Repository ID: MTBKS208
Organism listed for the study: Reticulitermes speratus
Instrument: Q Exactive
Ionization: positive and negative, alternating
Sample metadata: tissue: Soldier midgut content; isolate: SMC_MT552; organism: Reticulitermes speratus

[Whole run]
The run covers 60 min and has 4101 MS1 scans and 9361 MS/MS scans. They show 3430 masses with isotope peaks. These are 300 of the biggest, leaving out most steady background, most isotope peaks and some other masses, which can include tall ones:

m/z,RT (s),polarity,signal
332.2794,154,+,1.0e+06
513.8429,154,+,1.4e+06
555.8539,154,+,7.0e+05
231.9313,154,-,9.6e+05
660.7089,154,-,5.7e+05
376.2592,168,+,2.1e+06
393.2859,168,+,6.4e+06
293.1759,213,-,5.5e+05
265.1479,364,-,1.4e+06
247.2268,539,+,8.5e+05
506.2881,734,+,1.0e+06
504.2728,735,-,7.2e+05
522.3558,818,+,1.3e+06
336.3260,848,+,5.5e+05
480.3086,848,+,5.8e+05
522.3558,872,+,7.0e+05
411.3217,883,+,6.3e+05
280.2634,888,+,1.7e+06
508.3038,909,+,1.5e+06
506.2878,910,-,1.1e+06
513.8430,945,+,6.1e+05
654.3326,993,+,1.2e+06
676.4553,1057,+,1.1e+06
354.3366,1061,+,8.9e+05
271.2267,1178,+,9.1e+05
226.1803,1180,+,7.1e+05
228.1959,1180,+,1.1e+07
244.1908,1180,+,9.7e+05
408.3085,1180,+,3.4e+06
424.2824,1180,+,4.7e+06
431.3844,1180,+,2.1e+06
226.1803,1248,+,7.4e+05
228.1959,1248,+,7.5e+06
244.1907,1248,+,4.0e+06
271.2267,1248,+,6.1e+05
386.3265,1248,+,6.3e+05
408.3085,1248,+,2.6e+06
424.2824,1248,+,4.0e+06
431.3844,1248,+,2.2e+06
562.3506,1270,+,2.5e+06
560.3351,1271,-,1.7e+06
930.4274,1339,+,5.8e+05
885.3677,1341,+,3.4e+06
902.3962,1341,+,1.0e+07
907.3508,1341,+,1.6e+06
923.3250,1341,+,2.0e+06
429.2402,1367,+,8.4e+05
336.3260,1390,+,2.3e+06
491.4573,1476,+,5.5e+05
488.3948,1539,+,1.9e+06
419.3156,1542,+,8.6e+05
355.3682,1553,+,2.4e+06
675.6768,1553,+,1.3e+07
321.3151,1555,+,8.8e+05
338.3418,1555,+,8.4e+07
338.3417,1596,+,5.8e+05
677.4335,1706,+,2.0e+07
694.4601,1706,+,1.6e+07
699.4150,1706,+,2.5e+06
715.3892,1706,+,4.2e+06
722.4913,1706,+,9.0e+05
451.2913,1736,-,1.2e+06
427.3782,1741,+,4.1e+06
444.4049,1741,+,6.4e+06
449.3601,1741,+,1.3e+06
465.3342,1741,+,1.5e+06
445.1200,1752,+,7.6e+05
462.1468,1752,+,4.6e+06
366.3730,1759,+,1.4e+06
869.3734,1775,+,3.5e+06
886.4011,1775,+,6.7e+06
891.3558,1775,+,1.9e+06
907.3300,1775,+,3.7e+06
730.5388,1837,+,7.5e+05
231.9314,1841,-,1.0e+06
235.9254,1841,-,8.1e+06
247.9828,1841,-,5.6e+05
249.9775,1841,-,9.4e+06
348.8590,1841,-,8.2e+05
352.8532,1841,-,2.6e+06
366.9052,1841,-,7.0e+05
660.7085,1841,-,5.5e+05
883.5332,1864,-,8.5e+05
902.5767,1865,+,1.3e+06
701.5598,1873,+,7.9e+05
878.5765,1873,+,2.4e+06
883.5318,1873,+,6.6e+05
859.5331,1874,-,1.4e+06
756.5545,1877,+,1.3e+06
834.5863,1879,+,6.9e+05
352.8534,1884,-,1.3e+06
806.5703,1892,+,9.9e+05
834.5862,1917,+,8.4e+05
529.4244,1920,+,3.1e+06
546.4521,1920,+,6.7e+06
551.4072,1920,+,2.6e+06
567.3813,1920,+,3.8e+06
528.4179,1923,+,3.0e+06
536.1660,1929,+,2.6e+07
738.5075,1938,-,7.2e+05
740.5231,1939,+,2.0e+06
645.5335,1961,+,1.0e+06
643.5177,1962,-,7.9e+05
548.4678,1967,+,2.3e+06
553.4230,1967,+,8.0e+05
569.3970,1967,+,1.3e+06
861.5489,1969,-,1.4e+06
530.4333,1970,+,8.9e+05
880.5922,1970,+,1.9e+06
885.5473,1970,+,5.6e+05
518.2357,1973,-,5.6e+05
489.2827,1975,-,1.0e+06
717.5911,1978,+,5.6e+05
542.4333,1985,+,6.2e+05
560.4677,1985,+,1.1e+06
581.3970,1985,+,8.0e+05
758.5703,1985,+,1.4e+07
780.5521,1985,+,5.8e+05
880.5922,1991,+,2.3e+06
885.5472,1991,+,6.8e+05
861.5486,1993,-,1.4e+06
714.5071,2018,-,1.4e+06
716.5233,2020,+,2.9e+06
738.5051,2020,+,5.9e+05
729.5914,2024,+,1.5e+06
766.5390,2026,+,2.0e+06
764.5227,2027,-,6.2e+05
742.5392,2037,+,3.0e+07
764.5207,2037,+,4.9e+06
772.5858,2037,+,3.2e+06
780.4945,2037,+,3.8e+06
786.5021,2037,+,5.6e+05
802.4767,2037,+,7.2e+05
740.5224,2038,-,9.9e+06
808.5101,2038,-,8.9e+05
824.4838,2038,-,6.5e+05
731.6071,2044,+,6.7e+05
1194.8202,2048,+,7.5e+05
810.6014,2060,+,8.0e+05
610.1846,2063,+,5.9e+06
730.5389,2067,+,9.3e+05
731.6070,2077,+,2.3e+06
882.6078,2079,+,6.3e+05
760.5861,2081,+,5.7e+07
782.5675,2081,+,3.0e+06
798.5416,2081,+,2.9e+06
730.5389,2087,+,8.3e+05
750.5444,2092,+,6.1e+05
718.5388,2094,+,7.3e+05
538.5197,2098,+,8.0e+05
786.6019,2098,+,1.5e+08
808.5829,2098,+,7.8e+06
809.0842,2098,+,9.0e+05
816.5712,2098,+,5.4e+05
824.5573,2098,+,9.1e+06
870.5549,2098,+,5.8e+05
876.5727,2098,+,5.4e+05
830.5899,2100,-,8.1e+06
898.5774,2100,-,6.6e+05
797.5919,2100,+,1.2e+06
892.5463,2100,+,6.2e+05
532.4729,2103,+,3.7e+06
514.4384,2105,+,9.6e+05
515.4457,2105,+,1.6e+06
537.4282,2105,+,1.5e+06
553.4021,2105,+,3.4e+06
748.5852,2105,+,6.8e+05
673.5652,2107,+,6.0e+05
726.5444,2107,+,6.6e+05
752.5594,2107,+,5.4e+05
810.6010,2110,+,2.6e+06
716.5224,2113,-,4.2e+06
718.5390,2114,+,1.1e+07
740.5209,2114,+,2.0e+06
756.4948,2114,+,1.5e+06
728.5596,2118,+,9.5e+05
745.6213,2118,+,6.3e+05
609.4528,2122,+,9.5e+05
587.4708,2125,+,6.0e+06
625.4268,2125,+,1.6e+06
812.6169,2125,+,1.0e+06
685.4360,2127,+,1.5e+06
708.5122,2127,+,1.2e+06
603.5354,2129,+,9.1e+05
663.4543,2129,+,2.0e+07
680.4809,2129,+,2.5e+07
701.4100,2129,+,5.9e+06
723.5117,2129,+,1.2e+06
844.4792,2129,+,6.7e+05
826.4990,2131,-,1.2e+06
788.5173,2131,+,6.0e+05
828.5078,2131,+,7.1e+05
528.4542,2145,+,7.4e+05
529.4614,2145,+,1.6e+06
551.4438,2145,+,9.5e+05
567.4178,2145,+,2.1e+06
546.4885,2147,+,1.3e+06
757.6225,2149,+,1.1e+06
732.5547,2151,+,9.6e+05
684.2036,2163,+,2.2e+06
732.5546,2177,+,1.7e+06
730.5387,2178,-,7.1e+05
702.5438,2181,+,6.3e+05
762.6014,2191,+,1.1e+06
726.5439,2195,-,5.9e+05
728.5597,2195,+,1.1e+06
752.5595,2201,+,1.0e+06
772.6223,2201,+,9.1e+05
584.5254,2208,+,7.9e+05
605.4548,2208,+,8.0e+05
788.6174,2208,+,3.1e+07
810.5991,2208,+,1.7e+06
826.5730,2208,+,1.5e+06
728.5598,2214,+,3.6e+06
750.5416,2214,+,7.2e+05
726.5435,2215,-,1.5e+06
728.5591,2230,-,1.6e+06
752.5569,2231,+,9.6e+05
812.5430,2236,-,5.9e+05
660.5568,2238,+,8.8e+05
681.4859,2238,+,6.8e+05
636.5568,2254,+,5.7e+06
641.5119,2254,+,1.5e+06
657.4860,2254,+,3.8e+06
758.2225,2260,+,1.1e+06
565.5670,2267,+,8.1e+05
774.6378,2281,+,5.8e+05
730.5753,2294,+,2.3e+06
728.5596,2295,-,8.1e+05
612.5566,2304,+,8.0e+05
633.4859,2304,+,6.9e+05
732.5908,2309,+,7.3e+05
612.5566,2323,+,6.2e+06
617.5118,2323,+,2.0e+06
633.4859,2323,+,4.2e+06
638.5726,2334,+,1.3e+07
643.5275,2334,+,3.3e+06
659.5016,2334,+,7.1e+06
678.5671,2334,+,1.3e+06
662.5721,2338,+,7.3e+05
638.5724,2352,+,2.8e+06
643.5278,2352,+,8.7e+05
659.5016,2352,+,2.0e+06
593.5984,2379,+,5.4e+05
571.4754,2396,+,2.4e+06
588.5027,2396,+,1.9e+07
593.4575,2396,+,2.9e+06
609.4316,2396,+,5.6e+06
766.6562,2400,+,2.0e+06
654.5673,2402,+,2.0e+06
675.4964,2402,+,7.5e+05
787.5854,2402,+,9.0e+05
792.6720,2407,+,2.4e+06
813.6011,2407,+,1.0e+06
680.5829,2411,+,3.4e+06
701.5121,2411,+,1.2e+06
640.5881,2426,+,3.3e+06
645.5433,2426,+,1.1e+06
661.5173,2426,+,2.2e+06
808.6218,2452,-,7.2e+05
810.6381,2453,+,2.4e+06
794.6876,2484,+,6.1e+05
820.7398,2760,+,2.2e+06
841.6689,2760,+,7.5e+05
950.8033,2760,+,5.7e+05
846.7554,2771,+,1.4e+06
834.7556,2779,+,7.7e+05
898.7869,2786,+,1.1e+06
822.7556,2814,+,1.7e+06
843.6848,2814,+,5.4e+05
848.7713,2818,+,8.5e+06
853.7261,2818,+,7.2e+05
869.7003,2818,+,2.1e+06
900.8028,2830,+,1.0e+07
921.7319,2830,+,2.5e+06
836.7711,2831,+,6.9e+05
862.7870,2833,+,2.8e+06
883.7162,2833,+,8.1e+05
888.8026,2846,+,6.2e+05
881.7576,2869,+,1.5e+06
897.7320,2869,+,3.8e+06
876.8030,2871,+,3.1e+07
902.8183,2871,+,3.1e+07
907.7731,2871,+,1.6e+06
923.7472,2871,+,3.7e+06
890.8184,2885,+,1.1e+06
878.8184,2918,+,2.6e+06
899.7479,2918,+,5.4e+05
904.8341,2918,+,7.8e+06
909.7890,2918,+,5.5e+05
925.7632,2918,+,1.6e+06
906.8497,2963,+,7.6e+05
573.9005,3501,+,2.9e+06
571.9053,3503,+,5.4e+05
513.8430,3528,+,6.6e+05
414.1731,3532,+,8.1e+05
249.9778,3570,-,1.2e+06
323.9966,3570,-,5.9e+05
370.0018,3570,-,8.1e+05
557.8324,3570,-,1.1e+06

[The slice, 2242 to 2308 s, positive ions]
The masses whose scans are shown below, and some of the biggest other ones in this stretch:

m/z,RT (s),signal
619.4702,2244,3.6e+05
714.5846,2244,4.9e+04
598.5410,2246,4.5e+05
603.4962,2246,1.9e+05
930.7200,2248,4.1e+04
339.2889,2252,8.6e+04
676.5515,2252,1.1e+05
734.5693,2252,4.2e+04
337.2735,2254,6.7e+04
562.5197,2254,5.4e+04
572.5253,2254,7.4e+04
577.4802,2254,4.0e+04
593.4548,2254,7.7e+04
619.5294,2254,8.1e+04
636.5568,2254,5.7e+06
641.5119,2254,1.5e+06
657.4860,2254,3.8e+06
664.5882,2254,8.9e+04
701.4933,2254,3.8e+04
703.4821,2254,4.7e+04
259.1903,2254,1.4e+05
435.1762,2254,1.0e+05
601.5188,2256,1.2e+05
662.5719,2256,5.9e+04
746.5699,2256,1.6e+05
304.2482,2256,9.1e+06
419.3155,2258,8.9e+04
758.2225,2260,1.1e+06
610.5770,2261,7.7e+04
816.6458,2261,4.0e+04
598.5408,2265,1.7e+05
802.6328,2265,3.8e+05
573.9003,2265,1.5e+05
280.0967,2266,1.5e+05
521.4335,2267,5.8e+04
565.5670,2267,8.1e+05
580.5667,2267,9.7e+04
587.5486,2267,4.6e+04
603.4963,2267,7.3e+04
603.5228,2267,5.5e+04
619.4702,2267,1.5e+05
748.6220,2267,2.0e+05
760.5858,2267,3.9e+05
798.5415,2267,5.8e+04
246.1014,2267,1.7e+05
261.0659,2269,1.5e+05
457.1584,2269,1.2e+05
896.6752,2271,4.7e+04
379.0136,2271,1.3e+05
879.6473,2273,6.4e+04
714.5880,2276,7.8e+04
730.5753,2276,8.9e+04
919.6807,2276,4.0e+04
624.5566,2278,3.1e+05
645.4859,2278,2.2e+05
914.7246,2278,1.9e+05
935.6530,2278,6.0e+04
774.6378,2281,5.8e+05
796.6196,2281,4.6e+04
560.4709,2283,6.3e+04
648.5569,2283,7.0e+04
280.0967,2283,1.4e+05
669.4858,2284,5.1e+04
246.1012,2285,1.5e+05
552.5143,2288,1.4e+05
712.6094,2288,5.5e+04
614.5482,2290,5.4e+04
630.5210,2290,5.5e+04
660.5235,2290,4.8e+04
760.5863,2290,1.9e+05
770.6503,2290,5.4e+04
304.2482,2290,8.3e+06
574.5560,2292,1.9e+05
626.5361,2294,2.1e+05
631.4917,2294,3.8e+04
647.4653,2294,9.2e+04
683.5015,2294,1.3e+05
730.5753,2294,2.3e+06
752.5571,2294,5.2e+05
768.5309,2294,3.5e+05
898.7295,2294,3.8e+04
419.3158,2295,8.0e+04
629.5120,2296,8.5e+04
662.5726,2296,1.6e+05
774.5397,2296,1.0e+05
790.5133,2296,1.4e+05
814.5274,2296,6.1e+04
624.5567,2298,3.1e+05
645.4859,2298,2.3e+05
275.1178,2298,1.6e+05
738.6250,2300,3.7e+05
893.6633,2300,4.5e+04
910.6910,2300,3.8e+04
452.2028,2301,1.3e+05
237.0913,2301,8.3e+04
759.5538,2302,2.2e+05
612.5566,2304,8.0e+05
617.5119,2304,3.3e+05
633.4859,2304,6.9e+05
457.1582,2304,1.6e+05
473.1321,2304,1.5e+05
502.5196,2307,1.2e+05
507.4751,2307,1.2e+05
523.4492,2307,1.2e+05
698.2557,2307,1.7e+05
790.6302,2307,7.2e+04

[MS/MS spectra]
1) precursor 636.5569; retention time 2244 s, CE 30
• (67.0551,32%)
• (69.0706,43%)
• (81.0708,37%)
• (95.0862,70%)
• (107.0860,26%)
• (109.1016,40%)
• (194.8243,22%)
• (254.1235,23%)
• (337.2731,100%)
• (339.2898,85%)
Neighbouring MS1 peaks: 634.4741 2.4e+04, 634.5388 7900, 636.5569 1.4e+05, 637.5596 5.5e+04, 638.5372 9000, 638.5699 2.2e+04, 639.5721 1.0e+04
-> The ion is C39H74NO5+. Estimated probability 1.00. Likely class: Glycerolipids.

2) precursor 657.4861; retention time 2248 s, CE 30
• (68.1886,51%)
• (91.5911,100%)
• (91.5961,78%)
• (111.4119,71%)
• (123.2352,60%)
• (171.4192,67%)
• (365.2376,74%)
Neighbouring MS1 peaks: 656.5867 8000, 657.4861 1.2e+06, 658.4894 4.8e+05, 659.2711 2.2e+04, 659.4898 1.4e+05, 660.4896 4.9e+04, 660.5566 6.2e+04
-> Appears at about the same time as scan 1, and together they fit one molecule, C39H70O5, as [M+NH4]+ there and [M+K]+ here. The ion is then C39H70KO5+.

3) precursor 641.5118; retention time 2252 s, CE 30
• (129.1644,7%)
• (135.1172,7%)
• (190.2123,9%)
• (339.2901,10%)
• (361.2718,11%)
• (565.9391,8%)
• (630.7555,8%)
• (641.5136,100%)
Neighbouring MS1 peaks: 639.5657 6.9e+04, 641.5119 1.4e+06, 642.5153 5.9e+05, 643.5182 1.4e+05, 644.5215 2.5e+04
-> Elutes with scan 1, and the two masses fit one molecule, C39H70O5, as [M+NH4]+ there and [M+Na]+ here. That would make the ion C39H70NaO5+.

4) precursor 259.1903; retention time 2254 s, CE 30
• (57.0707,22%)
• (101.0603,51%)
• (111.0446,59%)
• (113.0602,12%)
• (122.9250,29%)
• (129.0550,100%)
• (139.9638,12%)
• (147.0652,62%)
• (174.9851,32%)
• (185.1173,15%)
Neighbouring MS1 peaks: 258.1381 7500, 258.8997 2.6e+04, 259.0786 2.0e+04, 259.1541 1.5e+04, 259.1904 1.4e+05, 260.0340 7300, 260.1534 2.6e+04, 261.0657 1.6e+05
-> Peaks explained: 147.0652 C6H11O4+, 129.0550 C6H9O3+. [M+H]+ of C14H26O4; best candidate, uncertain: dibutyladipate, CCCCOC(=O)CCCCC(=O)OCCCC. Estimated probability 0.54. Likely class: Fatty Acyls.
Structure candidates for C14H26O4 [M+H]+, most likely first:
- dibutyladipate, CCCCOC(=O)CCCCC(=O)OCCCC (0.54)
- Diisobutyl adipate, CC(C)COC(=O)CCCCC(=O)OCC(C)C (0.19)
- none of these (0.27)

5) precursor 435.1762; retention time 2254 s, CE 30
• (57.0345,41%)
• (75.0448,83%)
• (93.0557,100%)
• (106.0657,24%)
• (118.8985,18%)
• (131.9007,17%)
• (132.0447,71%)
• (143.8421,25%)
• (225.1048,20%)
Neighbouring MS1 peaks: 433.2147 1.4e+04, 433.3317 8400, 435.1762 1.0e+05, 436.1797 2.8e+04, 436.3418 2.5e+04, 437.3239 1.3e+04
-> Best ion formula, uncertain: C21H27N2O8+. Another ion of the same compound would help confirm this. Estimated probability 0.82.

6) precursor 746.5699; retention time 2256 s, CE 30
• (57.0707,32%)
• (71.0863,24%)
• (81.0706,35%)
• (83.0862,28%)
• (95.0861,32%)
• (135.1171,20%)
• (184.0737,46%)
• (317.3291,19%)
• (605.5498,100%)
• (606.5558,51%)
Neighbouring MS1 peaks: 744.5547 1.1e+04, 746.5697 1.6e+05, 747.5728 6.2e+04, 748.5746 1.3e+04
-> Peaks explained: 184.0737 C5H15NO4P+, 95.0861 C7H11+, 81.0706 C6H9+. The ion is C41H81NO8P+. Estimated probability 1.00. Likely class: Glycerophospholipids.

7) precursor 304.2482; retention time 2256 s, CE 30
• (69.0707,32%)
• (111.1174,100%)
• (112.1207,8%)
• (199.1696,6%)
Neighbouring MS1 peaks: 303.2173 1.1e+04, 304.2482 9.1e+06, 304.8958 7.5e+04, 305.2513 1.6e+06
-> Fragments: 199.1696 C12H23O2+, 111.1174 C8H15+, 69.0707 C5H9+. Likely 2,2,4-Trimethyl-1,3-pentadienol diisobutyrate, CC(C)C(=O)OCC(C)(C)C(OC(=O)C(C)C)C(C)C (C16H30O4, [M+NH4]+). Estimated probability 0.87.
Structure candidates for C16H30O4 [M+NH4]+, most likely first:
- 2,2,4-Trimethyl-1,3-pentadienol diisobutyrate, CC(C)C(=O)OCC(C)(C)C(OC(=O)C(C)C)C(C)C (0.87)
- (3-butanoyloxy-2,2,4-trimethylpentyl) butanoate, CCCC(=O)OCC(C)(C)C(OC(=O)CCC)C(C)C (0.04)
- none of these (0.09)

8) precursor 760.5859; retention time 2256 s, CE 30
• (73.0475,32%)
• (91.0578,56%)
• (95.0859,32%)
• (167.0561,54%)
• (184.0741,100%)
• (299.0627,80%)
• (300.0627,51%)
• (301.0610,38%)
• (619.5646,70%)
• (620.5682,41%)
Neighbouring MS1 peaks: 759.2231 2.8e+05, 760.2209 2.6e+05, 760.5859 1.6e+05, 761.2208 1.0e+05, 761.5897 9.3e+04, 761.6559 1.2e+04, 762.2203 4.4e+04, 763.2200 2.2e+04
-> Fragments: 184.0741 C5H15NO4P+, 95.0859 C7H11+. The ion is C42H83NO8P+. The spectrum may be mixed.

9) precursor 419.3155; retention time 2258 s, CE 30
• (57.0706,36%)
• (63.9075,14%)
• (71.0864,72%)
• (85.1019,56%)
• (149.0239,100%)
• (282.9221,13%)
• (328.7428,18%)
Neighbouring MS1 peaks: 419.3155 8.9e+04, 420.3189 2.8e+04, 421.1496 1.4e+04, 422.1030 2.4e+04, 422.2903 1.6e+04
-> C26H43O4+; most likely C26H42O4 as [M+H]+. No structure assigned. Estimated probability 0.97. Likely class: Benzene and substituted derivatives.

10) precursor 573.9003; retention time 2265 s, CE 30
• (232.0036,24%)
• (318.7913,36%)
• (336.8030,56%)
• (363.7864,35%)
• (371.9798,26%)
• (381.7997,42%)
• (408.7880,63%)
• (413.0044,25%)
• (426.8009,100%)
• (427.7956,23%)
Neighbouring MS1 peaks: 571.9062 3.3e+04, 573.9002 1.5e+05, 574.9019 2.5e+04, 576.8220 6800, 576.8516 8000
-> Likely inorganic or metal-containing ion. Estimated probability 0.80.

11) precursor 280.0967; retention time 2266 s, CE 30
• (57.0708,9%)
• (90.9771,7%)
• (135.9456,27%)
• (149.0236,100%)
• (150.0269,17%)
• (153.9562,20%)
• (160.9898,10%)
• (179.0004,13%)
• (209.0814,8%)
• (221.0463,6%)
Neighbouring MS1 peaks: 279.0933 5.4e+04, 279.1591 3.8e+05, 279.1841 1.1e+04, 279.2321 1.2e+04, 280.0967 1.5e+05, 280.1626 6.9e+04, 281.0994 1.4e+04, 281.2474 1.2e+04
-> Ranked ion formulas (unconfirmed): C17H14NO3+, score 0.38.

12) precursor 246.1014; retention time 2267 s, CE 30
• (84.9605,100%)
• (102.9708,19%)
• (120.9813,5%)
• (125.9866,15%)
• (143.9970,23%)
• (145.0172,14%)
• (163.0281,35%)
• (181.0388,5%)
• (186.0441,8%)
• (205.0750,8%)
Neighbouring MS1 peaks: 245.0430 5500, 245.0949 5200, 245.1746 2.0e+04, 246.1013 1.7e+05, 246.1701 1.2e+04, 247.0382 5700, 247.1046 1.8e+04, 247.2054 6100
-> Likely calcium adduct ion: CaC9H20NO4+. Estimated probability 0.85.

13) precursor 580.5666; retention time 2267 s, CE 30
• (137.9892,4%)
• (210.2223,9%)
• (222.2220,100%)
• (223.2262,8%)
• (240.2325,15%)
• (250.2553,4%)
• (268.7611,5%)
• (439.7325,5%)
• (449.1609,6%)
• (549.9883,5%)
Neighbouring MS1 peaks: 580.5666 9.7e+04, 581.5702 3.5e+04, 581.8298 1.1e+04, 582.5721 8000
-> Ranked ion formulas (unconfirmed): C37H74NO3+, score 0.91. If right, neutral C37H73NO3, [M+H]+. Assuming C37H74NO3+: assigned product ions: 240.2325 C15H30NO+, 222.2220 C15H28N+, 210.2223 C14H28N+.

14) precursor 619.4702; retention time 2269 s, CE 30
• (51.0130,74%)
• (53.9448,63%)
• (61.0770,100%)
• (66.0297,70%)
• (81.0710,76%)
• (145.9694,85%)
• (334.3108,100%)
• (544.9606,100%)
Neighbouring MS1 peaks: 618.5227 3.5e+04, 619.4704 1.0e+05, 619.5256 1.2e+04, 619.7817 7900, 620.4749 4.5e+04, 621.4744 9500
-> The ion is C36H68KO5+. Another ion of the same compound would help confirm this. Some main peaks are unassigned, so the spectrum may be mixed.

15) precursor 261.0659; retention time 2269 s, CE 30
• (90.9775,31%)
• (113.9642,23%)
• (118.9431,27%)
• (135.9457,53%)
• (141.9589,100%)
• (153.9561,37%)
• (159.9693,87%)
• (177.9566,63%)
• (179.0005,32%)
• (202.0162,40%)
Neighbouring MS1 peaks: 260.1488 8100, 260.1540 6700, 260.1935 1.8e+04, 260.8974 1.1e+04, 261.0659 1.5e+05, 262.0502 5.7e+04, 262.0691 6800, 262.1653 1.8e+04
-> Likely iron adduct ion: FeC9H19NO4+. Estimated probability 0.83.

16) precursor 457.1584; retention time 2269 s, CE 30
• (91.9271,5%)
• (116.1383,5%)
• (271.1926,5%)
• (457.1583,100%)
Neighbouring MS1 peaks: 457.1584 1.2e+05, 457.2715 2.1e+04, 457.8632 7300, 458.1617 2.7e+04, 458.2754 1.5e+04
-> Best ion formula, uncertain: C21H26N2NaO8+. Another ion of the same compound would help confirm this.

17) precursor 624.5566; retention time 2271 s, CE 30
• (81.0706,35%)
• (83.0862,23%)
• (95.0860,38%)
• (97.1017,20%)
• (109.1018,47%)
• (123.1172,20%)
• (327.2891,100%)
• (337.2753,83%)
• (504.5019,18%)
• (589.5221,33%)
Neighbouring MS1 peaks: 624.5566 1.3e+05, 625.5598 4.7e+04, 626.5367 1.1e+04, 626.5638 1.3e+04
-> Fragments: 337.2753 C21H37O3+, 109.1018 C8H13+, 95.0860 C7H11+, 81.0706 C6H9+. Level 3: DG 17:0_18:2 | C38H70O5 | [M+NH4]+. Double-bond positions are not determined.

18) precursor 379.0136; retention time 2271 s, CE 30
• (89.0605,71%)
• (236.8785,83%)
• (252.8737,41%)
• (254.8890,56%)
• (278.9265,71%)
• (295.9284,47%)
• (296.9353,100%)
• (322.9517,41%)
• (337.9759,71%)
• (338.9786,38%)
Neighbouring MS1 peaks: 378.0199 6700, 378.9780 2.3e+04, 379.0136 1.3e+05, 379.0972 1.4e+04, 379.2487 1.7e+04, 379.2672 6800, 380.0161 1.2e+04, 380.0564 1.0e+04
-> Likely inorganic or metal-containing ion. Estimated probability 0.80.

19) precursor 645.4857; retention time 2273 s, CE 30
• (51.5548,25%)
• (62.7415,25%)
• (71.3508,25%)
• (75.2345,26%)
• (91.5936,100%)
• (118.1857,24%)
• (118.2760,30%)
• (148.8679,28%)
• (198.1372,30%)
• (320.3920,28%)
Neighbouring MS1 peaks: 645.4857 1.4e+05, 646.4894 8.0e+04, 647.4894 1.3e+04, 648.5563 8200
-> Comes out with scan 17, and the two masses fit one molecule, C38H70O5, as [M+NH4]+ there and [M+K]+ here. So this ion is probably C38H70KO5+.

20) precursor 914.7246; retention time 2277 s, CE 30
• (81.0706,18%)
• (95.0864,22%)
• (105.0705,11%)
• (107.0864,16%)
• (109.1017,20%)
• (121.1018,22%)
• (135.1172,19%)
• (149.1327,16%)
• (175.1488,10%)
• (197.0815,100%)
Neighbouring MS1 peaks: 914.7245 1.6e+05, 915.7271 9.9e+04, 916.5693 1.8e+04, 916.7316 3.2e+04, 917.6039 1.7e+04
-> Unassigned.

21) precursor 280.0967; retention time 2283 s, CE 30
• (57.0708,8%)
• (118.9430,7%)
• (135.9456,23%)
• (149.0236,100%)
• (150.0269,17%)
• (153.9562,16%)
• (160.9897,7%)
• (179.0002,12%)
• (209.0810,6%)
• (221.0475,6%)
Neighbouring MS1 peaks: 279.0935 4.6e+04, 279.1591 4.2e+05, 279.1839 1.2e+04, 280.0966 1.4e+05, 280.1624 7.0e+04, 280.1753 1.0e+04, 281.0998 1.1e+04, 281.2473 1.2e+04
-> Ranked ion formulas (unconfirmed): C17H14NO3+, score 0.11.

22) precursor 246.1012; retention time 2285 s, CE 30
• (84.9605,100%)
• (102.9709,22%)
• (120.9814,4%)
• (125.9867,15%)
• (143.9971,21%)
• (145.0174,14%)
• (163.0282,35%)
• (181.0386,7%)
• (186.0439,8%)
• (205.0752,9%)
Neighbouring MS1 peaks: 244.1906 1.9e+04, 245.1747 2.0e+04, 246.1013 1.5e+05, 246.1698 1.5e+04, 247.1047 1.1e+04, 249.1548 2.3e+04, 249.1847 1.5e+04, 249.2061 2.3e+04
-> Likely calcium adduct ion: CaC9H20NO4+. Estimated probability 0.85.

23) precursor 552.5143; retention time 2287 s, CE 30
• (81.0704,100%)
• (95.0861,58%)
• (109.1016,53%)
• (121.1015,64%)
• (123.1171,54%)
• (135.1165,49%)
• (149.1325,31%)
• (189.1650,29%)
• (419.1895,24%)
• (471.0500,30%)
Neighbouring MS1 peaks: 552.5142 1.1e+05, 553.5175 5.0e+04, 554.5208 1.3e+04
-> The ion is C38H66NO+. Estimated probability 0.91. Likely class: Prenol lipids. This scan alone may not settle the call.

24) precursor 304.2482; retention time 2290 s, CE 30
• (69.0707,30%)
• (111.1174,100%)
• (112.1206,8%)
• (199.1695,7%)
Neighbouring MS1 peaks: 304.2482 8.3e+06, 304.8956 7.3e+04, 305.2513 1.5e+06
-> Peaks explained: 199.1695 C12H23O2+, 111.1174 C8H15+, 69.0707 C5H9+. Likely 2,2,4-Trimethyl-1,3-pentadienol diisobutyrate, CC(C)C(=O)OCC(C)(C)C(OC(=O)C(C)C)C(C)C (C16H30O4, [M+NH4]+). Estimated probability 0.87. Likely class: Carboxylic acids and derivatives.
Structure candidates for C16H30O4 [M+NH4]+, most likely first:
- 2,2,4-Trimethyl-1,3-pentadienol diisobutyrate, CC(C)C(=O)OCC(C)(C)C(OC(=O)C(C)C)C(C)C (0.87)
- (3-butanoyloxy-2,2,4-trimethylpentyl) butanoate, CCCC(=O)OCC(C)(C)C(OC(=O)CCC)C(C)C (0.04)
- none of these (0.09)

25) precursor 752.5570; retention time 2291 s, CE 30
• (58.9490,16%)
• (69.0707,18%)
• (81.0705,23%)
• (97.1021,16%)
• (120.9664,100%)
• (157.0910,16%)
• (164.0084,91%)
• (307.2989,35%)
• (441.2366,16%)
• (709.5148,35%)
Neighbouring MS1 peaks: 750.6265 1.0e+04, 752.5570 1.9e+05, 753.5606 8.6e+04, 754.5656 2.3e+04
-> Fragments: 709.5148 C39H75NaO7P+, 164.0084 C2H8NNaO4P+. Best ion formula, uncertain: C41H80NNaO7P+. Estimated probability 0.86. Likely class: Glycerophospholipids.

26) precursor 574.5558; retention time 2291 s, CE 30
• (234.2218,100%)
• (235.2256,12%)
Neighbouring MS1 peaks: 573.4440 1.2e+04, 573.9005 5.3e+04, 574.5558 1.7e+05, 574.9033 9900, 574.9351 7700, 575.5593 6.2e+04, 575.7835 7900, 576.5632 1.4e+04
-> Ranked ion formulas (unconfirmed): C38H72NO2+, score 0.77.

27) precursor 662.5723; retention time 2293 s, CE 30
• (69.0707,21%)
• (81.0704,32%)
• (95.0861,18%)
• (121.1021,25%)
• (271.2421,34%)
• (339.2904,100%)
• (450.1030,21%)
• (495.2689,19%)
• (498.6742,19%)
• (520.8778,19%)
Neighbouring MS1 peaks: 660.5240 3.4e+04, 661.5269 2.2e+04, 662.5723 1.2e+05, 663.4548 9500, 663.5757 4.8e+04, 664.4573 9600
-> Assigned ions: 339.2904 C21H39O3+, 271.2421 C20H31+. C41H76NO5+; most likely C41H72O5 as [M+NH4]+. No structure assigned. Estimated probability 0.90. Likely class: Glycerolipids.

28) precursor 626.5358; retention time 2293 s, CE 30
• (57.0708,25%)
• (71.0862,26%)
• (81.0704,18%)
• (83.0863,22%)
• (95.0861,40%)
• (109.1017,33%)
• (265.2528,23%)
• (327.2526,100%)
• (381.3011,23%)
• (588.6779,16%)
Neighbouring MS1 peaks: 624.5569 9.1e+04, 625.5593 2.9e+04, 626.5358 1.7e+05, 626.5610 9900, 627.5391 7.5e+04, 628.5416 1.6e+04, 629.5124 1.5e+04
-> Assigned product ions: 109.1017 C8H13+, 95.0861 C7H11+, 71.0862 C5H11+. The ion is C37H72NO6+. Estimated probability 0.98. Likely class: Glycerolipids.

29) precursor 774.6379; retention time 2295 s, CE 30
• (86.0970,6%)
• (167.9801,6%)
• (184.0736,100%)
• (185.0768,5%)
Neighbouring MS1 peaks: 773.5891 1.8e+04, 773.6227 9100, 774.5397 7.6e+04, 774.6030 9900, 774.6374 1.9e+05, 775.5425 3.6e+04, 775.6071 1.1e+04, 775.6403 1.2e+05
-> Assigned product ions: 184.0736 C5H15NO4P+, 86.0970 C5H12N+. [M+H]+ of PC O-36:1, C44H88NO7P (rule-based lipid annotation).

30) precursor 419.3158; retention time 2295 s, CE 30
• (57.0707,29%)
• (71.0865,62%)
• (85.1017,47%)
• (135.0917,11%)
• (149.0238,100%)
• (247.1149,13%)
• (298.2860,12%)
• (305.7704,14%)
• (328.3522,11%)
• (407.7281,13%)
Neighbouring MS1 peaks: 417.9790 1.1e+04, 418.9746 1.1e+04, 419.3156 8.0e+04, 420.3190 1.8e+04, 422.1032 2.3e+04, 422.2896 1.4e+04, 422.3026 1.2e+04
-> Assigned product ions: 149.0238 C8H5O3+, 85.1017 C6H13+, 71.0865 C5H11+, 57.0707 C4H9+. C26H43O4+; most likely C26H42O4 as [M+H]+. No structure assigned. Estimated probability 0.95. Likely class: Benzene and substituted derivatives.

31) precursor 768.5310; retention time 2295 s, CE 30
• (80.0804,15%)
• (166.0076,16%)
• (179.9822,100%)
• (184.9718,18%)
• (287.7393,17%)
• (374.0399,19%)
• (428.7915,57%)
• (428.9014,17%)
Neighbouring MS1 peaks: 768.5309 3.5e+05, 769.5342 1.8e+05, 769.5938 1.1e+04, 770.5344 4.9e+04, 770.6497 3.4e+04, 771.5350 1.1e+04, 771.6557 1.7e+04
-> Appears at about the same time as scan 25, and the two masses fit one molecule, C41H80NO7P, as [M+Na]+ there and [M+K]+ here. The ion is then C41H80KNO7P+.

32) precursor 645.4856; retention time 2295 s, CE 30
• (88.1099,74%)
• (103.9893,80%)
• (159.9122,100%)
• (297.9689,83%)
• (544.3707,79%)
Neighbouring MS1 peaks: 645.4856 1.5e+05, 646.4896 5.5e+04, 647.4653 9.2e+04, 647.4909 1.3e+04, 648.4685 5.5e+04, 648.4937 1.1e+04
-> The ion is C38H70KO5+. Another ion of the same compound would help confirm this. Some main peaks are unassigned, so the spectrum may be mixed.

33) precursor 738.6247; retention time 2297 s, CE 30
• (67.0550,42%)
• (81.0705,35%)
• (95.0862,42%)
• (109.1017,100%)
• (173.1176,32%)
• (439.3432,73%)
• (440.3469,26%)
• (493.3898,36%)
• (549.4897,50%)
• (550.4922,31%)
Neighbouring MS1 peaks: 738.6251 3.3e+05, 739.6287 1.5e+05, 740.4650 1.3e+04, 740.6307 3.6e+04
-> Fragments: 549.4897 C35H65O4+, 439.3432 C26H47O5+, 109.1017 C8H13+, 67.0550 C5H7+. Best ion formula, uncertain: C44H84NO7+.

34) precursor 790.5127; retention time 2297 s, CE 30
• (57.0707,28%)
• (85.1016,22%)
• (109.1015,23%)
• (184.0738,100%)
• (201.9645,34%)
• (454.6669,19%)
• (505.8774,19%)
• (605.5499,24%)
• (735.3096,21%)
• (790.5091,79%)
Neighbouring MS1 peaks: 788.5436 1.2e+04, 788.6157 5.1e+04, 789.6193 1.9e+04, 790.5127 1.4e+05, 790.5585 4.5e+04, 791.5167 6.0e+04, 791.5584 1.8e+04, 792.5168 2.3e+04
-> Not annotated.

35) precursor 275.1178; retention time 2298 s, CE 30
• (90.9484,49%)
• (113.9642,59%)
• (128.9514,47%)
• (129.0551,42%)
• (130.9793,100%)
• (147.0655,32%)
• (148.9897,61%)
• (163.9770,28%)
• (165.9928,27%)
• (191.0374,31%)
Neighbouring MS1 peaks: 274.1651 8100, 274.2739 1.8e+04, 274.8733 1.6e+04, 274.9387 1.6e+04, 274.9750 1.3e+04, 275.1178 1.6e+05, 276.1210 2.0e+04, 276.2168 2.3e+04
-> Likely iron adduct ion: FeC11H25NO3+. Estimated probability 0.91.

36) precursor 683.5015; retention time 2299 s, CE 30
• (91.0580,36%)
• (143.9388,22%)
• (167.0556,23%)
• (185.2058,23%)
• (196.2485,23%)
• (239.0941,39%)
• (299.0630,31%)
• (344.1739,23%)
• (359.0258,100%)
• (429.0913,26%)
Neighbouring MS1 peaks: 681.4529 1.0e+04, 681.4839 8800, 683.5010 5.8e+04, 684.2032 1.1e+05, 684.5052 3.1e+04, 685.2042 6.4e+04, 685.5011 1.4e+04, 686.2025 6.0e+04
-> Appears at about the same time as scan 27, and the two masses fit one molecule, C41H72O5, as [M+NH4]+ there and [M+K]+ here. So this ion is probably C41H72KO5+.

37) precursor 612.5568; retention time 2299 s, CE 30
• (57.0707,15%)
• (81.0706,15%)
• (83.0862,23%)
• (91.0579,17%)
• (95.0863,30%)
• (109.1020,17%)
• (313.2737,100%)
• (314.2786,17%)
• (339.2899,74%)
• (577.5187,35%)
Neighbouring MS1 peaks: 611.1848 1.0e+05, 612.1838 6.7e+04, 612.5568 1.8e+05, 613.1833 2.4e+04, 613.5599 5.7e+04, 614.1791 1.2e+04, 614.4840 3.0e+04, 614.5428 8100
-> Assigned ions: 339.2899 C21H39O3+, 95.0863 C7H11+, 83.0862 C6H11+. Level 3: DG 16:0_18:1 | C37H70O5 | [M+NH4]+.

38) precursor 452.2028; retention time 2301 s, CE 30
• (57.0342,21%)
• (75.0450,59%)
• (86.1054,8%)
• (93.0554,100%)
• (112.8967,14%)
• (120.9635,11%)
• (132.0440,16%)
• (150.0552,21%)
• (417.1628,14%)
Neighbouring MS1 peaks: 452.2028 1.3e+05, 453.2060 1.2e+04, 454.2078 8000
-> C21H30N3O8+; most likely C21H26N2O8 as [M+NH4]+. No structure assigned. Estimated probability 0.88. Likely class: Benzene and substituted derivatives. This scan alone may not settle the call.
Structure candidates for C21H26N2O8 [M+NH4]+, most likely first:
- O=C(Nc1ccc(Cc2ccc(NC(=O)OCC(O)CO)cc2)cc1)OCC(O)CO (in silico) (0.17)
- O=C(Nc1ccc(Cc2ccc(NC(=O)OC(CO)CO)cc2)cc1)OC(CO)CO (0.05)
- none of these (0.78)

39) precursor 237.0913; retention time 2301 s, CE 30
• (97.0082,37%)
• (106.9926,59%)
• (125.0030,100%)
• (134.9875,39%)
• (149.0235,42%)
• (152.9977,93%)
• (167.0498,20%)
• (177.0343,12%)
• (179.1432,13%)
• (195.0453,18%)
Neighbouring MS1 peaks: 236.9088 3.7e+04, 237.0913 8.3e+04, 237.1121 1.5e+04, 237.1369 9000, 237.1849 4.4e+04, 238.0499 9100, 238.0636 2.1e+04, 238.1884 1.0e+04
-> No annotation. The spectrum may be mixed.

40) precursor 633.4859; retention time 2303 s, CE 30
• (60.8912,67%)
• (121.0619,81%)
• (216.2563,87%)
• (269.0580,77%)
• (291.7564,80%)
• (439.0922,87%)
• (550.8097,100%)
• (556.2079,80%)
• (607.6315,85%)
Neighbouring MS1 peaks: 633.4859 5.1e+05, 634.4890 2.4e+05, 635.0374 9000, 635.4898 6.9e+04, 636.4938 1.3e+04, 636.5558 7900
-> Elutes with scan 37, and the two masses fit one molecule, C37H70O5, as [M+NH4]+ there and [M+K]+ here. So this ion is probably C37H70KO5+.

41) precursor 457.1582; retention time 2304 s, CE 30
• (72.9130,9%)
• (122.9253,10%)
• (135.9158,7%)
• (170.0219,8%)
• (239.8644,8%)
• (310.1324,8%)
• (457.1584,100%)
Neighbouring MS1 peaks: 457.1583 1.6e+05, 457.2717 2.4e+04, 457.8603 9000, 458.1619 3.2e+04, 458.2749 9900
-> Best ion formula, uncertain: C21H26N2NaO8+. Another ion of the same compound would help confirm this.

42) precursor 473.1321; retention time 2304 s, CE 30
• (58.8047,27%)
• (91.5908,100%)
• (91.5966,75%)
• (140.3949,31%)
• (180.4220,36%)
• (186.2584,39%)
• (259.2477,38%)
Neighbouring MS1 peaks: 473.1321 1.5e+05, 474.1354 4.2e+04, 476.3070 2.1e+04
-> Best ion formula, uncertain: C21H26KN2O8+. Another ion of the same compound would help confirm this. Some main peaks are unassigned, so the spectrum may be mixed.

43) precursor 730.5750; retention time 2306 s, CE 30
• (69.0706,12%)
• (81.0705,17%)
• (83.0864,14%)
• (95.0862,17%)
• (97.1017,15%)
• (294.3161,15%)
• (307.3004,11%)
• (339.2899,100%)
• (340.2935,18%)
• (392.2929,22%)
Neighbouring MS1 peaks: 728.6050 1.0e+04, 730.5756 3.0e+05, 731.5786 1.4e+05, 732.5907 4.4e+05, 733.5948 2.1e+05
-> This mass peaks at the same time as that of scan 25, and together they fit one molecule, C41H80NO7P, as [M+Na]+ there and [M+H]+ here. That would make the ion C41H81NO7P+.

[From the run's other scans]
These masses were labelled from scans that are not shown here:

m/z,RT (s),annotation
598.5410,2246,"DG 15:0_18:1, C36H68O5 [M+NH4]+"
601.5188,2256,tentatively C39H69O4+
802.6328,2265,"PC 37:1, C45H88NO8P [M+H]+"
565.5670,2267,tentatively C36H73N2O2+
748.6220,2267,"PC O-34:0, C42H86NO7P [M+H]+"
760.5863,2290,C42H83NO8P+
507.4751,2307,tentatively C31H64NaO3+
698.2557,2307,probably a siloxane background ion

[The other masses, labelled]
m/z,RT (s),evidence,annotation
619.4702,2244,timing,probably [M+K]+ of the molecule that gives 598.5410 (DG 15:0_18:1)
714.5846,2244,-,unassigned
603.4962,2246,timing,probably [M+Na]+ of the molecule that gives 598.5410 (DG 15:0_18:1)
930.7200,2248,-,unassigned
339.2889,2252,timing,probably an in-source fragment of the molecule that gives 641.5119 (C39H70O5)
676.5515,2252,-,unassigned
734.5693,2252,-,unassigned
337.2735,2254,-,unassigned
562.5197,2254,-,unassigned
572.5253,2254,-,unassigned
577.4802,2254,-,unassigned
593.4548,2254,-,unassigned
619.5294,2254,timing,probably [M+H]+ of the molecule that gives 641.5119 (C39H70O5)
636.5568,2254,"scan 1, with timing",probably [M+NH4]+ of the molecule that gives 641.5119 (C39H70O5)
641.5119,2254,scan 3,probably C39H70O5 [M+Na]+
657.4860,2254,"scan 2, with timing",probably [M+K]+ of the molecule that gives 641.5119 (C39H70O5)
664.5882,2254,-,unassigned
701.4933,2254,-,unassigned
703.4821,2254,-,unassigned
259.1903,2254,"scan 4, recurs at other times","tentatively dibutyladipate, C14H26O4 [M+H]+, usually a lab contaminant (perhaps background, or a peak's tail)"
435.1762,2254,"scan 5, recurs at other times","tentatively C21H27N2O8+ (perhaps background, or a peak's tail)"
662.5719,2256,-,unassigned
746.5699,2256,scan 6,C41H81NO8P+
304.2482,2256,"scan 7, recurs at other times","likely 2,2,4-Trimethyl-1,3-pentadienol diisobutyrate, C16H30O4 [M+NH4]+, usually a lab contaminant (perhaps background, or a peak's tail)"
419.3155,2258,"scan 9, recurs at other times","probably C26H42O4 [M+H]+ (perhaps background, or a peak's tail)"
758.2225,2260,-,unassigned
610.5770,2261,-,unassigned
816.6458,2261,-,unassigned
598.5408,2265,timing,probably [M+NH4]+ of the molecule that gives 619.4702 (C36H68O5)
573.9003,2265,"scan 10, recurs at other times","probably an inorganic or metal-containing ion (perhaps background, or a peak's tail)"
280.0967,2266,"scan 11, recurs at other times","unassigned (perhaps background, or a peak's tail)"
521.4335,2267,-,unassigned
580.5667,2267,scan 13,unassigned
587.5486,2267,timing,probably [M+Na]+ of the molecule that gives 565.5670 (tentatively C36H72N2O2)
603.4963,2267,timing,probably [M+Na]+ of the molecule that gives 619.4702 (C36H68O5)
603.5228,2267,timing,probably [M+K]+ of the molecule that gives 565.5670 (tentatively C36H72N2O2)
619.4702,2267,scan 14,"probably C36H68KO5+ (the spectrum may be mixed), which with 603.4963 and 598.5408 fits [M+K]+ of C36H68O5"
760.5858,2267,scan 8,probably C42H83NO8P+ (the spectrum may be mixed)
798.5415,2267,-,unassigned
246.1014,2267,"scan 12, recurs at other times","probably a calcium adduct ion (perhaps background, or a peak's tail)"
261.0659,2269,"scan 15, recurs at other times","probably an iron adduct ion (perhaps background, or a peak's tail)"
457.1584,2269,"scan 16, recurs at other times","tentatively C21H26N2NaO8+ (perhaps background, or a peak's tail)"
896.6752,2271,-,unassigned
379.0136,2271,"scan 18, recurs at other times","probably an inorganic or metal-containing ion (perhaps background, or a peak's tail)"
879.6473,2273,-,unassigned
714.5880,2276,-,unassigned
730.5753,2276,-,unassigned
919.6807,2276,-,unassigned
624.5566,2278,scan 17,"DG 17:0_18:2, C38H70O5 [M+NH4]+"
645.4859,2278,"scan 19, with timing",probably [M+K]+ of the molecule that gives 624.5566 (DG 17:0_18:2)
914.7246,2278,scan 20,unassigned
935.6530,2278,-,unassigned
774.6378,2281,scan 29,"PC O-36:1, C44H88NO7P [M+H]+"
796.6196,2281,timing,probably [M+Na]+ of the molecule that gives 774.6378 (PC O-36:1)
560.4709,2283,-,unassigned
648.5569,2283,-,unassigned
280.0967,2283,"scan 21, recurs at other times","unassigned (perhaps background, or a peak's tail)"
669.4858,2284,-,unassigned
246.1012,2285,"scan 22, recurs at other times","probably a calcium adduct ion (perhaps background, or a peak's tail)"
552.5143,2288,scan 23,probably C38H66NO+
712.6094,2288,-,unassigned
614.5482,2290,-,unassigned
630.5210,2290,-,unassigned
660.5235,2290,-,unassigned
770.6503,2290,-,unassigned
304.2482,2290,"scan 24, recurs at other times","likely 2,2,4-Trimethyl-1,3-pentadienol diisobutyrate, C16H30O4 [M+NH4]+, usually a lab contaminant (perhaps background, or a peak's tail)"
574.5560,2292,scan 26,unassigned
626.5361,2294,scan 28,"C37H72NO6+, which with 631.4917 and 647.4653 fits [M+NH4]+ of C37H68O6"
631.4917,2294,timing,probably [M+Na]+ of the molecule that gives 626.5361 (C37H68O6)
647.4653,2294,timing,probably [M+K]+ of the molecule that gives 626.5361 (C37H68O6)
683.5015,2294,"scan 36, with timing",probably [M+K]+ of the molecule that gives 662.5726 (C41H72O5)
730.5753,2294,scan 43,"C41H81NO7P+, which with 752.5571, 768.5309 and 774.5397 fits [M+H]+ of C41H80NO7P"
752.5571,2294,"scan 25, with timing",probably [M+Na]+ of the molecule that gives 730.5753 (C41H80NO7P)
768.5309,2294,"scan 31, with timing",probably [M+K]+ of the molecule that gives 730.5753 (C41H80NO7P)
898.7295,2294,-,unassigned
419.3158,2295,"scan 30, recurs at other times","probably C26H42O4 [M+H]+ (perhaps background, or a peak's tail)"
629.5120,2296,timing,probably [M+Na]+ of the molecule that gives 645.4859 (C38H70O5)
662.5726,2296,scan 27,probably C41H72O5 [M+NH4]+
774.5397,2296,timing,probably [M+2Na-H]+ of the molecule that gives 730.5753 (C41H80NO7P)
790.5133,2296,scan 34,unassigned
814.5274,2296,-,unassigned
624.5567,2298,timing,probably [M+NH4]+ of the molecule that gives 645.4859 (C38H70O5)
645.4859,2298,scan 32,"probably C38H70KO5+ (the spectrum may be mixed), which with 629.5120 and 624.5567 fits [M+K]+ of C38H70O5"
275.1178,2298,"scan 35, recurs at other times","probably an iron adduct ion (perhaps background, or a peak's tail)"
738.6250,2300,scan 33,tentatively C44H84NO7+
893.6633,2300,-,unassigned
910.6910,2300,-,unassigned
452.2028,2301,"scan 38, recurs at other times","probably C21H26N2O8 [M+NH4]+ (perhaps background, or a peak's tail)"
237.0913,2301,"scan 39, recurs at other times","unassigned (perhaps background, or a peak's tail)"
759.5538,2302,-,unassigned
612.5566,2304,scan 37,"DG 16:0_18:1, C37H70O5 [M+NH4]+"
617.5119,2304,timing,probably [M+Na]+ of the molecule that gives 612.5566 (DG 16:0_18:1)
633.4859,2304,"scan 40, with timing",probably [M+K]+ of the molecule that gives 612.5566 (DG 16:0_18:1)
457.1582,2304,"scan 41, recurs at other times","tentatively C21H26N2NaO8+ (perhaps background, or a peak's tail)"
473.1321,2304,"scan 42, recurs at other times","tentatively C21H26KN2O8+ (the spectrum may be mixed) (perhaps background, or a peak's tail)"
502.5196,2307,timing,probably [M+NH4]+ of the molecule that gives 507.4751 (tentatively C31H64O3)
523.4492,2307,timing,probably [M+K]+ of the molecule that gives 507.4751 (tentatively C31H64O3)
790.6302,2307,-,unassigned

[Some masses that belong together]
- At 2246 s, 3 masses probably come from one molecule, DG 15:0_18:1 (C36H68O5): 598.5410 [M+NH4]+, 603.4962 [M+Na]+ and 619.4702 [M+K]+.
- At 2254 s, 5 masses probably come from one molecule, C39H70O5: 641.5119 [M+Na]+, 619.5294 [M+H]+, 636.5568 [M+NH4]+, 657.4860 [M+K]+ and 339.2889 fragment.
- At 2267 s, 3 masses probably come from one molecule, C36H68O5: 619.4702 [M+K]+, 603.4963 [M+Na]+ and 598.5408 [M+NH4]+.
- At 2267 s, 3 masses probably come from one molecule, C36H72N2O2: 565.5670 [M+H]+, 587.5486 [M+Na]+ and 603.5228 [M+K]+.
- At 2278 s, 2 masses probably come from one molecule, DG 17:0_18:2 (C38H70O5): 624.5566 [M+NH4]+ and 645.4859 [M+K]+.
- At 2281 s, 2 masses probably come from one molecule, PC O-36:1 (C44H88NO7P): 774.6378 [M+H]+ and 796.6196 [M+Na]+.
- At 2294 s, 4 masses probably come from one molecule, C41H80NO7P: 730.5753 [M+H]+, 752.5571 [M+Na]+, 768.5309 [M+K]+ and 774.5397 [M+2Na-H]+.
- At 2294 s, 3 masses probably come from one molecule, C37H68O6: 626.5361 [M+NH4]+, 631.4917 [M+Na]+ and 647.4653 [M+K]+.
- At 2296 s, 2 masses probably come from one molecule, C41H72O5: 662.5726 [M+NH4]+ and 683.5015 [M+K]+.
- At 2298 s, 3 masses probably come from one molecule, C38H70O5: 645.4859 [M+K]+, 629.5120 [M+Na]+ and 624.5567 [M+NH4]+.
- At 2304 s, 3 masses probably come from one molecule, DG 16:0_18:1 (C37H70O5): 612.5566 [M+NH4]+, 617.5119 [M+Na]+ and 633.4859 [M+K]+.
- At 2307 s, 3 masses probably come from one molecule, C31H64O3: 507.4751 [M+Na]+, 502.5196 [M+NH4]+ and 523.4492 [M+K]+.